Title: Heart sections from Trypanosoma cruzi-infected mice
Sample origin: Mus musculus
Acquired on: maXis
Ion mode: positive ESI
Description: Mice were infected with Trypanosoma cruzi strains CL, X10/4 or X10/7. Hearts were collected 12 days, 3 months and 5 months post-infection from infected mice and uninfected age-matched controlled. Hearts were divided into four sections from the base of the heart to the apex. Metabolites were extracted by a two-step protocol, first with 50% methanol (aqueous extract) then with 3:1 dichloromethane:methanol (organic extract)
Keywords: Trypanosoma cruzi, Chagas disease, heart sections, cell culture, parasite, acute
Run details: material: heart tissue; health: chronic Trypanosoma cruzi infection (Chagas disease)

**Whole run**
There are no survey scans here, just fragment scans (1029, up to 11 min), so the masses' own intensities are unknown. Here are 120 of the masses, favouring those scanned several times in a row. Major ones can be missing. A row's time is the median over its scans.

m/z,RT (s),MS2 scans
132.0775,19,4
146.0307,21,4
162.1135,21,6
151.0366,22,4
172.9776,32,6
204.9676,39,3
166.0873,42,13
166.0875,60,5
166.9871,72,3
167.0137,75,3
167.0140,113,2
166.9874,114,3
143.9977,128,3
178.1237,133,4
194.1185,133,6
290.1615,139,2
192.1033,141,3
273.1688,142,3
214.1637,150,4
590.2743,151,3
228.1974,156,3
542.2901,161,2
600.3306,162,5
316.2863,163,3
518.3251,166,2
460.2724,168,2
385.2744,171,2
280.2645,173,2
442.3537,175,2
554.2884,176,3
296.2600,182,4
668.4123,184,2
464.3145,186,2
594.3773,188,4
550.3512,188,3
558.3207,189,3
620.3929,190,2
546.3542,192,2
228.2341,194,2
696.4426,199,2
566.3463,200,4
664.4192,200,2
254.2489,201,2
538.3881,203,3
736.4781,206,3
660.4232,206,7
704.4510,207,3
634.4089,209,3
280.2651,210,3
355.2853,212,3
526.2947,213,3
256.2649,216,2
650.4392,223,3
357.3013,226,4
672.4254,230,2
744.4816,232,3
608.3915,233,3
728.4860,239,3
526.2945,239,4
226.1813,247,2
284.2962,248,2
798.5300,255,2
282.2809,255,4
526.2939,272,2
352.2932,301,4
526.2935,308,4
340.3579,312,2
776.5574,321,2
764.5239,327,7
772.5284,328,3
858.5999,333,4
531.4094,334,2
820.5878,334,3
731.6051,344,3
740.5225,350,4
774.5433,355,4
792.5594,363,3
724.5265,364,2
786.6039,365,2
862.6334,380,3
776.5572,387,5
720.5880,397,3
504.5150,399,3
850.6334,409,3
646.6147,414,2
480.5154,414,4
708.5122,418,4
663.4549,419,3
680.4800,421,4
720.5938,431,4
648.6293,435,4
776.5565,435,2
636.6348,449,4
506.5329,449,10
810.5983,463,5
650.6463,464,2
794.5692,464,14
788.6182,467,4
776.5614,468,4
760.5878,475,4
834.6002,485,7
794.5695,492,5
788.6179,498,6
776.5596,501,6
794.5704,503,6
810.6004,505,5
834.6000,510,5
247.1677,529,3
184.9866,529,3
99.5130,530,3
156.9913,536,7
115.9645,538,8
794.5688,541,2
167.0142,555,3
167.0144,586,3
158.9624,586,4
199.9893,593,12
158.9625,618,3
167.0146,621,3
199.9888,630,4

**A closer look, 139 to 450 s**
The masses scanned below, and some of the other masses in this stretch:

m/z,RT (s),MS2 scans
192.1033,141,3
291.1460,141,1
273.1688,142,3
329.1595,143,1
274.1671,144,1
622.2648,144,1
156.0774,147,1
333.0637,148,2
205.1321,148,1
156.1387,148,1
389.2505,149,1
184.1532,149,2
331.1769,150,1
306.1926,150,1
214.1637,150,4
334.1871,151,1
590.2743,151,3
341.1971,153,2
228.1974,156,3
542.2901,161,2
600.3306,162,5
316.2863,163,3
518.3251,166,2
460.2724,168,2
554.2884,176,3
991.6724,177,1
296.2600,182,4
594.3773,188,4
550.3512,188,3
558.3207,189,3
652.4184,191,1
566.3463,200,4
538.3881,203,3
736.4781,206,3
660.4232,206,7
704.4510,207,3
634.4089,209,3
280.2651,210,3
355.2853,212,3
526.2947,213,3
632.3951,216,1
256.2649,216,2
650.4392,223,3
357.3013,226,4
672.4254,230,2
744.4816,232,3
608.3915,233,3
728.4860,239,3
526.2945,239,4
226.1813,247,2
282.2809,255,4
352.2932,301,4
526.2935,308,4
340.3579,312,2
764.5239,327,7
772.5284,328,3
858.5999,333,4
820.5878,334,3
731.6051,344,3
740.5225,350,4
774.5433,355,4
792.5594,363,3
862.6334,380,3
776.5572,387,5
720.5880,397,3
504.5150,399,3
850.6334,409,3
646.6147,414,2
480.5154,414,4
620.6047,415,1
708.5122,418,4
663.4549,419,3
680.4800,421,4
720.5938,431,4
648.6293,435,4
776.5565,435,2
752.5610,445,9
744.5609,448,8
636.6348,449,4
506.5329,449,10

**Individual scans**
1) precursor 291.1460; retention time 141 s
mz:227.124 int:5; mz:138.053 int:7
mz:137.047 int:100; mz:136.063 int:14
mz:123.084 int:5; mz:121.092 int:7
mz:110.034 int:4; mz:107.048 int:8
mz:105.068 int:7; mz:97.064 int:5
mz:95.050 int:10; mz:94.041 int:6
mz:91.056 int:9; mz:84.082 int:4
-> C14H19N4O3+; most likely C14H18N4O3 as [M+H]+. No structure assigned. A better scan would help confirm this.
Annotated peaks:
  84.082 C5H10N+
  91.056 C7H7+
  94.041 C4H4N3+
  95.050 C6H7O+
  110.034 C4H4N3O+
  137.047 C5H5N4O+

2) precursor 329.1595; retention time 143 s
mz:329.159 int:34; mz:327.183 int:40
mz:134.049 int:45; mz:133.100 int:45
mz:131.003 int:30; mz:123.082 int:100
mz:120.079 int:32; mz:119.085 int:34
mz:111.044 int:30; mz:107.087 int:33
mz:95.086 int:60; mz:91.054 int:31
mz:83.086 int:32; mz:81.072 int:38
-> Tentative composition C16H25O7+. A better scan would help confirm this.
Annotated peaks:
  81.072 C6H9+
  83.086 C6H11+
  91.054 C7H7+
  95.086 C7H11+
  107.087 C8H11+
  111.044 C6H7O2+
  119.085 C9H11+
  123.082 C8H11O+
  329.159 C16H25O7+ (precursor)

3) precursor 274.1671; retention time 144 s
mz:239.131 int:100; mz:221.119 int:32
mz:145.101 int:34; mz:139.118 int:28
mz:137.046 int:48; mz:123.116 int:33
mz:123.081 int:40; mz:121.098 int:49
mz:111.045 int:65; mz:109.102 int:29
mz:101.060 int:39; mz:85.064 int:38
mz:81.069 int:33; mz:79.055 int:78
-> Tentative composition C13H24NO5+. This spectrum alone may not be enough to confirm it.
Annotated peaks:
  79.055 C6H7+
  81.069 C6H9+
  85.064 C5H9O+
  101.060 C5H9O2+
  109.102 C8H13+
  111.045 C6H7O2+
  123.081 C8H11O+
  123.116 C9H15+
  137.046 C4H9O5+
  145.101 C11H13+
  221.119 C13H17O3+ (loss of 2 H2O + NH3)

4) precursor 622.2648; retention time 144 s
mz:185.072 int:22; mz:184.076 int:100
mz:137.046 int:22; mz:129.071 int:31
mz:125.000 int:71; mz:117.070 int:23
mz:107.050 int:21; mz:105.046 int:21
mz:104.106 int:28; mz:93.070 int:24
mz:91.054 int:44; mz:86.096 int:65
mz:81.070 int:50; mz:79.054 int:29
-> Low-mass fragments fit 129.071 C10H9+, 104.106 C5H14NO+, 86.096 C5H12N+. Often a marker: 104.106 (choline); isomers are possible. Formula: undetermined. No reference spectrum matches.

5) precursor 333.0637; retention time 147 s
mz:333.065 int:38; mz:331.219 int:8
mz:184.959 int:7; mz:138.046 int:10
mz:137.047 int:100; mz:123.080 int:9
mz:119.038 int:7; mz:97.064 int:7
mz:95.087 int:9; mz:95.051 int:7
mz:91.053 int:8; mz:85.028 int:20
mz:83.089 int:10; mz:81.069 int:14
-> [M+Na]+ of C12H14N4O4S; a weak lead is Sulfadimethoxine, COc1cc(NS(=O)(=O)c2ccc(N)cc2)nc(OC)n1 or something close to it. This ion alone may not settle the call.
Annotated peaks:
  95.051 C6H7O+
  95.087 C7H11+
  123.080 C8H11O+
  137.047 C5H5N4O+
  333.065 C12H14N4NaO4S+ (precursor)

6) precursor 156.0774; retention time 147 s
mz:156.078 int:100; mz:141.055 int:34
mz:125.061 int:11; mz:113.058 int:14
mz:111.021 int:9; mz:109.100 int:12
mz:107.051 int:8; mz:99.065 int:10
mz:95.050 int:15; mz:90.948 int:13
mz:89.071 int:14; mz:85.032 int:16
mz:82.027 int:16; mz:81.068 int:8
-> Composition C6H10N3O2+; not identified further. A better scan would help confirm this.

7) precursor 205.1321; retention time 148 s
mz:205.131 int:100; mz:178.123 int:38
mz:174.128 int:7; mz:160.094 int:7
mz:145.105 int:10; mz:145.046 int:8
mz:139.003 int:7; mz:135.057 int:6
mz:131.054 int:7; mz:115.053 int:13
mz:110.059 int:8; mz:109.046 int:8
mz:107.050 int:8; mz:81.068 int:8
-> Precursor loses HCN to 178.123. Tentative formulas, best first: C12H17N2O+, score 0.15. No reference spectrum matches.

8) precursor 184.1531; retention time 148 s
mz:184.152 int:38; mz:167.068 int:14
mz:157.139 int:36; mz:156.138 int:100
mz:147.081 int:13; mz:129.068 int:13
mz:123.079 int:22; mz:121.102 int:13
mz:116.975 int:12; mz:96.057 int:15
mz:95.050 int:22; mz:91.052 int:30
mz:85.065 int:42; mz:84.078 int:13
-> Formula: undetermined. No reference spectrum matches.

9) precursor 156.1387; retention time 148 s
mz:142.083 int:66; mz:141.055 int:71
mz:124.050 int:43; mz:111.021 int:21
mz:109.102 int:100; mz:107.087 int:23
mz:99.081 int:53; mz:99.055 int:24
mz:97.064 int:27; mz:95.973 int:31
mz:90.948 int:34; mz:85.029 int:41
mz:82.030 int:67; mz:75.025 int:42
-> Tentative composition C9H18NO+.

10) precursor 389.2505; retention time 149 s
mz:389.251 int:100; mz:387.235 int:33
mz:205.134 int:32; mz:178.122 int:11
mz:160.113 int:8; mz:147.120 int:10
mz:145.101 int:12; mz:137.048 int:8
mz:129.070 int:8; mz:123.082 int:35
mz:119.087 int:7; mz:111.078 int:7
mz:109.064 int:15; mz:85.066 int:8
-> Low-mass fragments fit 160.113 C11H14N+. Formula: undetermined. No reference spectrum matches.

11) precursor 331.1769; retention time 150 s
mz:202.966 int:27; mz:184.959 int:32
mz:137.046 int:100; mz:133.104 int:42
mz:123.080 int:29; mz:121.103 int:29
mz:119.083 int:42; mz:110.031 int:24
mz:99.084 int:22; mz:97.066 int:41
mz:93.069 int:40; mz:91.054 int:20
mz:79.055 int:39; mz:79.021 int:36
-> Tentative composition C16H27O7+. This ion alone may not settle the call.
Annotated peaks:
  79.055 C6H7+
  91.054 C7H7+
  93.069 C7H9+
  97.066 C6H9O+
  121.103 C9H13+
  123.080 C8H11O+
  137.046 C4H9O5+

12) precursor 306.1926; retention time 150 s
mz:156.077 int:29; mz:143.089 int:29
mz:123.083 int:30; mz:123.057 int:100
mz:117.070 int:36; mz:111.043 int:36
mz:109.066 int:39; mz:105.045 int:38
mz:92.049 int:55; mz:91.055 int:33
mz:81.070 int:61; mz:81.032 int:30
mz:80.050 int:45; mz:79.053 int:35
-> Low-mass fragments fit 123.083 C8H11O+, 91.055 C7H7+. Often a marker: 91.055 (benzyl or tropylium); isomers are possible. Formula: undetermined. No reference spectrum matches.

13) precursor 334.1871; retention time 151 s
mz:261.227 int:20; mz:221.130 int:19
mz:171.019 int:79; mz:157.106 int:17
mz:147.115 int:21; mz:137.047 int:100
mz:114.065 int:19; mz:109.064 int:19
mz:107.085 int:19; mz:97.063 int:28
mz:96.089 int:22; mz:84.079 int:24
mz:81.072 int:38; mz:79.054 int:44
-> Tentative composition C15H28NO7+. This spectrum alone may not be enough to confirm it.
Annotated peaks:
  79.054 C6H7+
  81.072 C6H9+
  97.063 C6H9O+
  107.085 C8H11+
  109.064 C7H9O+
  137.047 C4H9O5+

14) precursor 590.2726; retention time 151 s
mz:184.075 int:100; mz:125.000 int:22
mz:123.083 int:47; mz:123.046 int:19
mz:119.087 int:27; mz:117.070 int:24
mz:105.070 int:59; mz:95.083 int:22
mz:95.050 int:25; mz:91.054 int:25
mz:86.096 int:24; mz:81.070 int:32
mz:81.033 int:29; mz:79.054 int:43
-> Low-mass fragments fit 86.096 C5H12N+. Formula: undetermined. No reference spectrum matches.

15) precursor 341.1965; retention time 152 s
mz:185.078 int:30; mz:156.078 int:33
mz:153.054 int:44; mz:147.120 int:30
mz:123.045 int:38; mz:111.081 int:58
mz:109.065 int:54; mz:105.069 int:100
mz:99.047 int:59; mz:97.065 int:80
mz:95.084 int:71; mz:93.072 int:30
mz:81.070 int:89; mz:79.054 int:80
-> Tentative composition C18H29O6+.
Annotated peaks:
  79.054 C6H7+
  81.070 C6H9+
  95.084 C7H11+
  97.065 C6H9O+
  105.069 C8H9+
  109.065 C7H9O+
  111.081 C7H11O+
  123.045 C7H7O2+
  153.054 C8H9O3+

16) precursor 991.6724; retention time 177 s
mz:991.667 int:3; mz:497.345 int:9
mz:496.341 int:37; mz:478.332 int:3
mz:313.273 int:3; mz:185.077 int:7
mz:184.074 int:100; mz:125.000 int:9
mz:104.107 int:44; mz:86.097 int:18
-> Composition C48H101N2O14P2+; not identified further.
Annotated peaks:
  86.097 C5H12N+
  104.107 C5H14NO+
  991.667 C48H101N2O14P2+ (precursor)

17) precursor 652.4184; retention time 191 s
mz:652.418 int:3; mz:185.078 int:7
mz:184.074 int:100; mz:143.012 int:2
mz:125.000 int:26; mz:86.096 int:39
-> Composition C32H63NO10P+; not identified further. Class: Glycerophospholipids.
Annotated peaks:
  86.096 C5H12N+
  652.418 C32H63NO10P+ (precursor)

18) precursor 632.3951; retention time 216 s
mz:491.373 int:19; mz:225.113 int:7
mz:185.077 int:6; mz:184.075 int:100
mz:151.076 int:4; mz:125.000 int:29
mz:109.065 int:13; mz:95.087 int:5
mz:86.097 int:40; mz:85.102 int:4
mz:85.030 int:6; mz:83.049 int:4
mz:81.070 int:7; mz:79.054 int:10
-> Composition C32H59NO9P+; not identified further.
Annotated peaks:
  79.054 C6H7+
  81.070 C6H9+
  83.049 C5H7O+
  85.030 C4H5O2+
  85.102 C6H13+
  86.097 C5H12N+
  95.087 C7H11+
  109.065 C7H9O+
  151.076 C9H11O2+
  225.113 C12H17O4+
  491.373 C30H51O5+

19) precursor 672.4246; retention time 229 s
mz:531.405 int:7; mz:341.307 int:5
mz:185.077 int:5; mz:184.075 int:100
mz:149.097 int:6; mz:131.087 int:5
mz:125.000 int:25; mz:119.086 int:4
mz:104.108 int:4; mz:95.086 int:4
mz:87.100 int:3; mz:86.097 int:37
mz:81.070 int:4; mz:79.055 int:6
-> Composition C33H64NNaO9P+; not identified further. This ion alone may not settle the call.
Annotated peaks:
  79.055 C6H7+
  86.097 C5H12N+
  104.108 C5H14NO+
  131.087 C10H11+
  149.097 C10H13O+
  341.307 C21H41O3+
  531.405 C31H56NaO5+

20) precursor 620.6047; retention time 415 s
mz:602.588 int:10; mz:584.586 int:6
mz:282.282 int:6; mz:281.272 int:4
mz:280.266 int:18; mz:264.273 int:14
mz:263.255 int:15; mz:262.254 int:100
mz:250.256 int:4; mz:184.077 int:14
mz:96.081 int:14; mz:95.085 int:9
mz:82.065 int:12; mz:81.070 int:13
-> Tentative composition C40H78NO3+. A better scan would help confirm this.
Annotated peaks:
  81.070 C6H9+
  82.065 C5H8N+
  95.085 C7H11+
  96.081 C6H10N+
  262.254 C18H32N+
  280.266 C18H34NO+
  282.282 C18H36NO+
  602.588 C40H76NO2+ (loss of H2O)

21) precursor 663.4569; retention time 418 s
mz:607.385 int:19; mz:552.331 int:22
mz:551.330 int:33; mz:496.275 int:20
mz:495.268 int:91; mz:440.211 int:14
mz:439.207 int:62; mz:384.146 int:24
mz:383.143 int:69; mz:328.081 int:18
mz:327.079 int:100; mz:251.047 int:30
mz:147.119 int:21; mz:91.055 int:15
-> Tentative: Tris(2,4-di-tert-butylphenyl)phosphate (C42H63O4P, [M+H]+), C(C)(C)(C)c1cc(C(C)(C)C)ccc1OP(=O)(Oc1ccc(C(C)(C)C)cc1C(C)(C)C)Oc1ccc(C(C)(C)C)cc1C(C)(C)C, or a close isomer. Compound class: Organic acids and derivatives > Organic phosphoric acids and derivatives.
Annotated peaks:
  383.143 C22H24O4P+
  439.207 C26H32O4P+
  495.268 C30H40O4P+
  551.330 C34H48O4P+

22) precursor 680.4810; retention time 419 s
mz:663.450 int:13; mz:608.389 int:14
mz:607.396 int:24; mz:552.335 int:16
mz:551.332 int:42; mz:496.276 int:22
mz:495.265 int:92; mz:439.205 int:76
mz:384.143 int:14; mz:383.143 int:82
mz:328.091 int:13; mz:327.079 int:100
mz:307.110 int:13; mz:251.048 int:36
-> Comes out with scan 21, and the two masses fit one molecule, C42H63O4P, as [M+H]+ there and [M+NH4]+ here. [M+NH4]+ of C42H63O4P; best candidate, uncertain: Tris(2,4-di-tert-butylphenyl)phosphate, CC(C)(C)c1ccc(OP(=O)(Oc2ccc(C(C)(C)C)cc2C(C)(C)C)Oc2ccc(C(C)(C)C)cc2C(C)(C)C)c(C(C)(C)C)c1.
Annotated peaks:
  383.143 C22H24O4P+
  439.205 C26H32O4P+
  495.265 C30H40O4P+
  551.332 C34H48O4P+
  607.396 C38H56O4P+ (loss of C4H11N)
  608.389 C37H55NO4P+ (loss of C5H12)
  663.450 C42H64O4P+ (loss of NH3)
Ranked candidates for C42H63O4P [M+NH4]+:
  Tris(2,4-di-tert-butylphenyl)phosphate, CC(C)(C)c1ccc(OP(=O)(Oc2ccc(C(C)(C)C)cc2C(C)(C)C)Oc2ccc(C(C)(C)C)cc2C(C)(C)C)c(C(C)(C)C)c1, p=69%
  none of these, p=31%

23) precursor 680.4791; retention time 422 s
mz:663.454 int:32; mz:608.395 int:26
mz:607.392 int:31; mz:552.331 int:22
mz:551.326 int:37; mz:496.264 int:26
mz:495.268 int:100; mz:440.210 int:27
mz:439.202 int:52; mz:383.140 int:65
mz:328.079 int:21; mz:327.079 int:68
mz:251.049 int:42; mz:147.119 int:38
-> Comes out with scan 21, and together they fit one molecule, C42H63O4P, as [M+H]+ there and [M+NH4]+ here. That would make the ion C42H67NO4P+.
Annotated peaks:
  383.140 C22H24O4P+
  439.202 C26H32O4P+
  495.268 C30H40O4P+
  496.264 C29H39NO4P+
  551.326 C34H48O4P+
  552.331 C33H47NO4P+
  607.392 C38H56O4P+ (loss of C4H11N)
  663.454 C42H64O4P+ (loss of NH3)

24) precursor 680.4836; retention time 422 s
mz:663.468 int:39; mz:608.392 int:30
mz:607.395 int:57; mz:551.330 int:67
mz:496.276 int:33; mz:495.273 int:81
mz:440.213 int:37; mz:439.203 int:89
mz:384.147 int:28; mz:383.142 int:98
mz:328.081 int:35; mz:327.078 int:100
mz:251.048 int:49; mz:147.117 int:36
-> Comes out with scan 21, and the two masses fit one molecule, C42H63O4P, as [M+H]+ there and [M+NH4]+ here. That would make the ion C42H67NO4P+.
Annotated peaks:
  147.117 C11H15+
  383.142 C22H24O4P+
  439.203 C26H32O4P+
  551.330 C34H48O4P+
  607.395 C38H56O4P+ (loss of C4H11N)
  608.392 C37H55NO4P+ (loss of C5H12)

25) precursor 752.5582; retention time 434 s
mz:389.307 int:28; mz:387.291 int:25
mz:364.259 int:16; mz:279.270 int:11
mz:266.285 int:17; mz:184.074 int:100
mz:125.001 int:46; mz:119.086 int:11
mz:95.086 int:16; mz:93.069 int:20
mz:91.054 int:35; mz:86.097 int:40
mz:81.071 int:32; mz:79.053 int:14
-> Composition C43H79NO7P+; not identified further. Class: Glycerophospholipids. A better scan would help confirm this.
Annotated peaks:
  79.053 C6H7+
  81.071 C6H9+
  86.097 C5H12N+
  91.054 C7H7+
  93.069 C7H9+
  95.086 C7H11+
  119.086 C9H11+
  266.285 C18H36N+
  279.270 C19H35O+
  364.259 C18H39NO4P+
  387.291 C25H39O3+
  389.307 C25H41O3+

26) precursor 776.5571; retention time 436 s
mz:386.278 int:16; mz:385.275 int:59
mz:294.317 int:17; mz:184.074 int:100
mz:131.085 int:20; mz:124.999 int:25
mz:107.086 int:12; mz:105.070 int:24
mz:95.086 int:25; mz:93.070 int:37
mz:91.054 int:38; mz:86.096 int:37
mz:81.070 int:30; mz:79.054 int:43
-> Tentative composition C45H79NO7P+. Class: Glycerophospholipids.
Annotated peaks:
  79.054 C6H7+
  81.070 C6H9+
  86.096 C5H12N+
  91.054 C7H7+
  93.070 C7H9+
  95.086 C7H11+
  105.070 C8H9+
  107.086 C8H11+
  131.085 C10H11+
  294.317 C20H40N+

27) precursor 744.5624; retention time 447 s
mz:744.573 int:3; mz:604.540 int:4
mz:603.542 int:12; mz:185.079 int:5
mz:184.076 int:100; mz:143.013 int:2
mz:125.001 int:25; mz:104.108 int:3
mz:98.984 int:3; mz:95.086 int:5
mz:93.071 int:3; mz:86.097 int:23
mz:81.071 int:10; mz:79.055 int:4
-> Precursor loses C2H8NO4P to 603.542. Low-mass fragments fit 86.097 C5H12N+, 81.071 C6H9+. Formula: undetermined. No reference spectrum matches.

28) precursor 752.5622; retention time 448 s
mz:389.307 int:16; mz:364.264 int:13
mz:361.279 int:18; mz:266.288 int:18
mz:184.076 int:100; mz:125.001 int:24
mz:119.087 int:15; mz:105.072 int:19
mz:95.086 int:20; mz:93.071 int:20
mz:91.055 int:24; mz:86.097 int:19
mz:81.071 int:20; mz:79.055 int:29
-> Tentative composition C43H79NO7P+. Class: Glycerophospholipids.
Annotated peaks:
  79.055 C6H7+
  81.071 C6H9+
  86.097 C5H12N+
  91.055 C7H7+
  93.071 C7H9+
  95.086 C7H11+
  105.072 C8H9+
  119.087 C9H11+
  266.288 C18H36N+
  389.307 C25H41O3+

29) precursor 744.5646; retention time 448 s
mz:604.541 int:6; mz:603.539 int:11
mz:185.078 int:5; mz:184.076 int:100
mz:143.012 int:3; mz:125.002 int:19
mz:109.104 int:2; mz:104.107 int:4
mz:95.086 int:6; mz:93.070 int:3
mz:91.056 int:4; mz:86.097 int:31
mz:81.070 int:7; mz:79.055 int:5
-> Low-mass fragments fit 95.086 C7H11+, 86.097 C5H12N+. Formula: undetermined. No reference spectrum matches.

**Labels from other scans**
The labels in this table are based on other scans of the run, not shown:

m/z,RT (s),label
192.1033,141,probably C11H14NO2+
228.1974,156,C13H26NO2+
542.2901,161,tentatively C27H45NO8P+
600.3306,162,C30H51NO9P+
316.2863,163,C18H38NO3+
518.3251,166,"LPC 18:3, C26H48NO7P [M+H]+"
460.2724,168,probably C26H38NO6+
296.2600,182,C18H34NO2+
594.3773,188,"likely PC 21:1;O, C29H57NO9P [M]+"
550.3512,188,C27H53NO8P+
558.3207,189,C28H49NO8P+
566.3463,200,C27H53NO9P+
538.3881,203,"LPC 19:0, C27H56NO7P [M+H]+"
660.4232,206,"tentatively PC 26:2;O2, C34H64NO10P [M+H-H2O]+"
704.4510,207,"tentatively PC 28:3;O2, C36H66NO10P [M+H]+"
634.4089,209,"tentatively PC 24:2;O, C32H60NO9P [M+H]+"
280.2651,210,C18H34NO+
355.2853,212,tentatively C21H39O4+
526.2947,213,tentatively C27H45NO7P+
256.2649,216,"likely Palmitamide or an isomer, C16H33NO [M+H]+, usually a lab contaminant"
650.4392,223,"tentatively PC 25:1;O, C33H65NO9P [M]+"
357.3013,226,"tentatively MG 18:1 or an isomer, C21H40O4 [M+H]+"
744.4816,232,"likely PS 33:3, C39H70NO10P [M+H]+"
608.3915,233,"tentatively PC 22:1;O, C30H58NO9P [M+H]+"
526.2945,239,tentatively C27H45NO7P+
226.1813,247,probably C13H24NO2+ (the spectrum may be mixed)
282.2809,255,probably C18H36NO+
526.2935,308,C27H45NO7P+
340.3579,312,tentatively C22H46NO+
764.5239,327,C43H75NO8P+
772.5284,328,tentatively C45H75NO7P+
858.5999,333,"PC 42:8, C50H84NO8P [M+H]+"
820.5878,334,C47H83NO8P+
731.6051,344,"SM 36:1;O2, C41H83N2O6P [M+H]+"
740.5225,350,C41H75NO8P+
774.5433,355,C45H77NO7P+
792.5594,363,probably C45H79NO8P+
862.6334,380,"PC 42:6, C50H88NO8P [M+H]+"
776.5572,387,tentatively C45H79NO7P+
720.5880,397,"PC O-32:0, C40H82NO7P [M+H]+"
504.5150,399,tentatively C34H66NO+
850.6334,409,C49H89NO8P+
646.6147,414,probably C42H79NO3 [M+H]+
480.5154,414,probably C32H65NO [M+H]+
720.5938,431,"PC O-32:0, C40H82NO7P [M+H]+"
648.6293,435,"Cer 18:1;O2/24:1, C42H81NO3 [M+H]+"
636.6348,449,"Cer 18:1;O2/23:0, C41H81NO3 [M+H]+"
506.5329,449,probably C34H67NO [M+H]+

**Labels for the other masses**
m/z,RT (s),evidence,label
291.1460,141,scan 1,probably C14H18N4O3 [M+H]+
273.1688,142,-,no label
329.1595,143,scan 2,tentatively C16H25O7+
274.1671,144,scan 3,tentatively C13H24NO5+
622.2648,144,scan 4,no label
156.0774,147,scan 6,probably C6H10N3O2+
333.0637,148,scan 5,"tentatively Sulfadimethoxine or an isomer, C12H14N4O4S [M+Na]+, often an added standard"
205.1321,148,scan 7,no label
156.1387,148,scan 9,tentatively C9H18NO+
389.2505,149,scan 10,no label
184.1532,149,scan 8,no label
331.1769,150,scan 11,tentatively C16H27O7+
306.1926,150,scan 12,no label
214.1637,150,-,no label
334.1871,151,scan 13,tentatively C15H28NO7+
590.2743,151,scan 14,no label
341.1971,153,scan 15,tentatively C18H29O6+
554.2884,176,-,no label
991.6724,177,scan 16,C48H101N2O14P2+
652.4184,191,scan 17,C32H63NO10P+
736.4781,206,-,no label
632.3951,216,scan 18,C32H59NO9P+
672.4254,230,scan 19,probably C33H64NNaO9P+
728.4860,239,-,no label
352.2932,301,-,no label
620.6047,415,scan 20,tentatively C40H78NO3+
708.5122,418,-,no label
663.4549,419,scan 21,"tentatively Tris(2,4-di-tert-butylphenyl)phosphate or an isomer, C42H63O4P [M+H]+, usually a lab contaminant"
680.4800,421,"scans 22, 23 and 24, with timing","probably [M+NH4]+ of the molecule that gives 663.4549 (tentatively Tris(2,4-di-tert-butylphenyl)phosphate or an isomer), usually a lab contaminant"
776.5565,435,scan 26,tentatively C45H79NO7P+
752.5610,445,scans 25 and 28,probably C43H79NO7P+
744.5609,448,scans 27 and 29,no label

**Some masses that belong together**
- At 419 s, 2 masses probably come from one molecule, tentatively Tris(2,4-di-tert-butylphenyl)phosphate or an isomer (C42H63O4P), usually a lab contaminant: 663.4549 [M+H]+ and 680.4800 [M+NH4]+.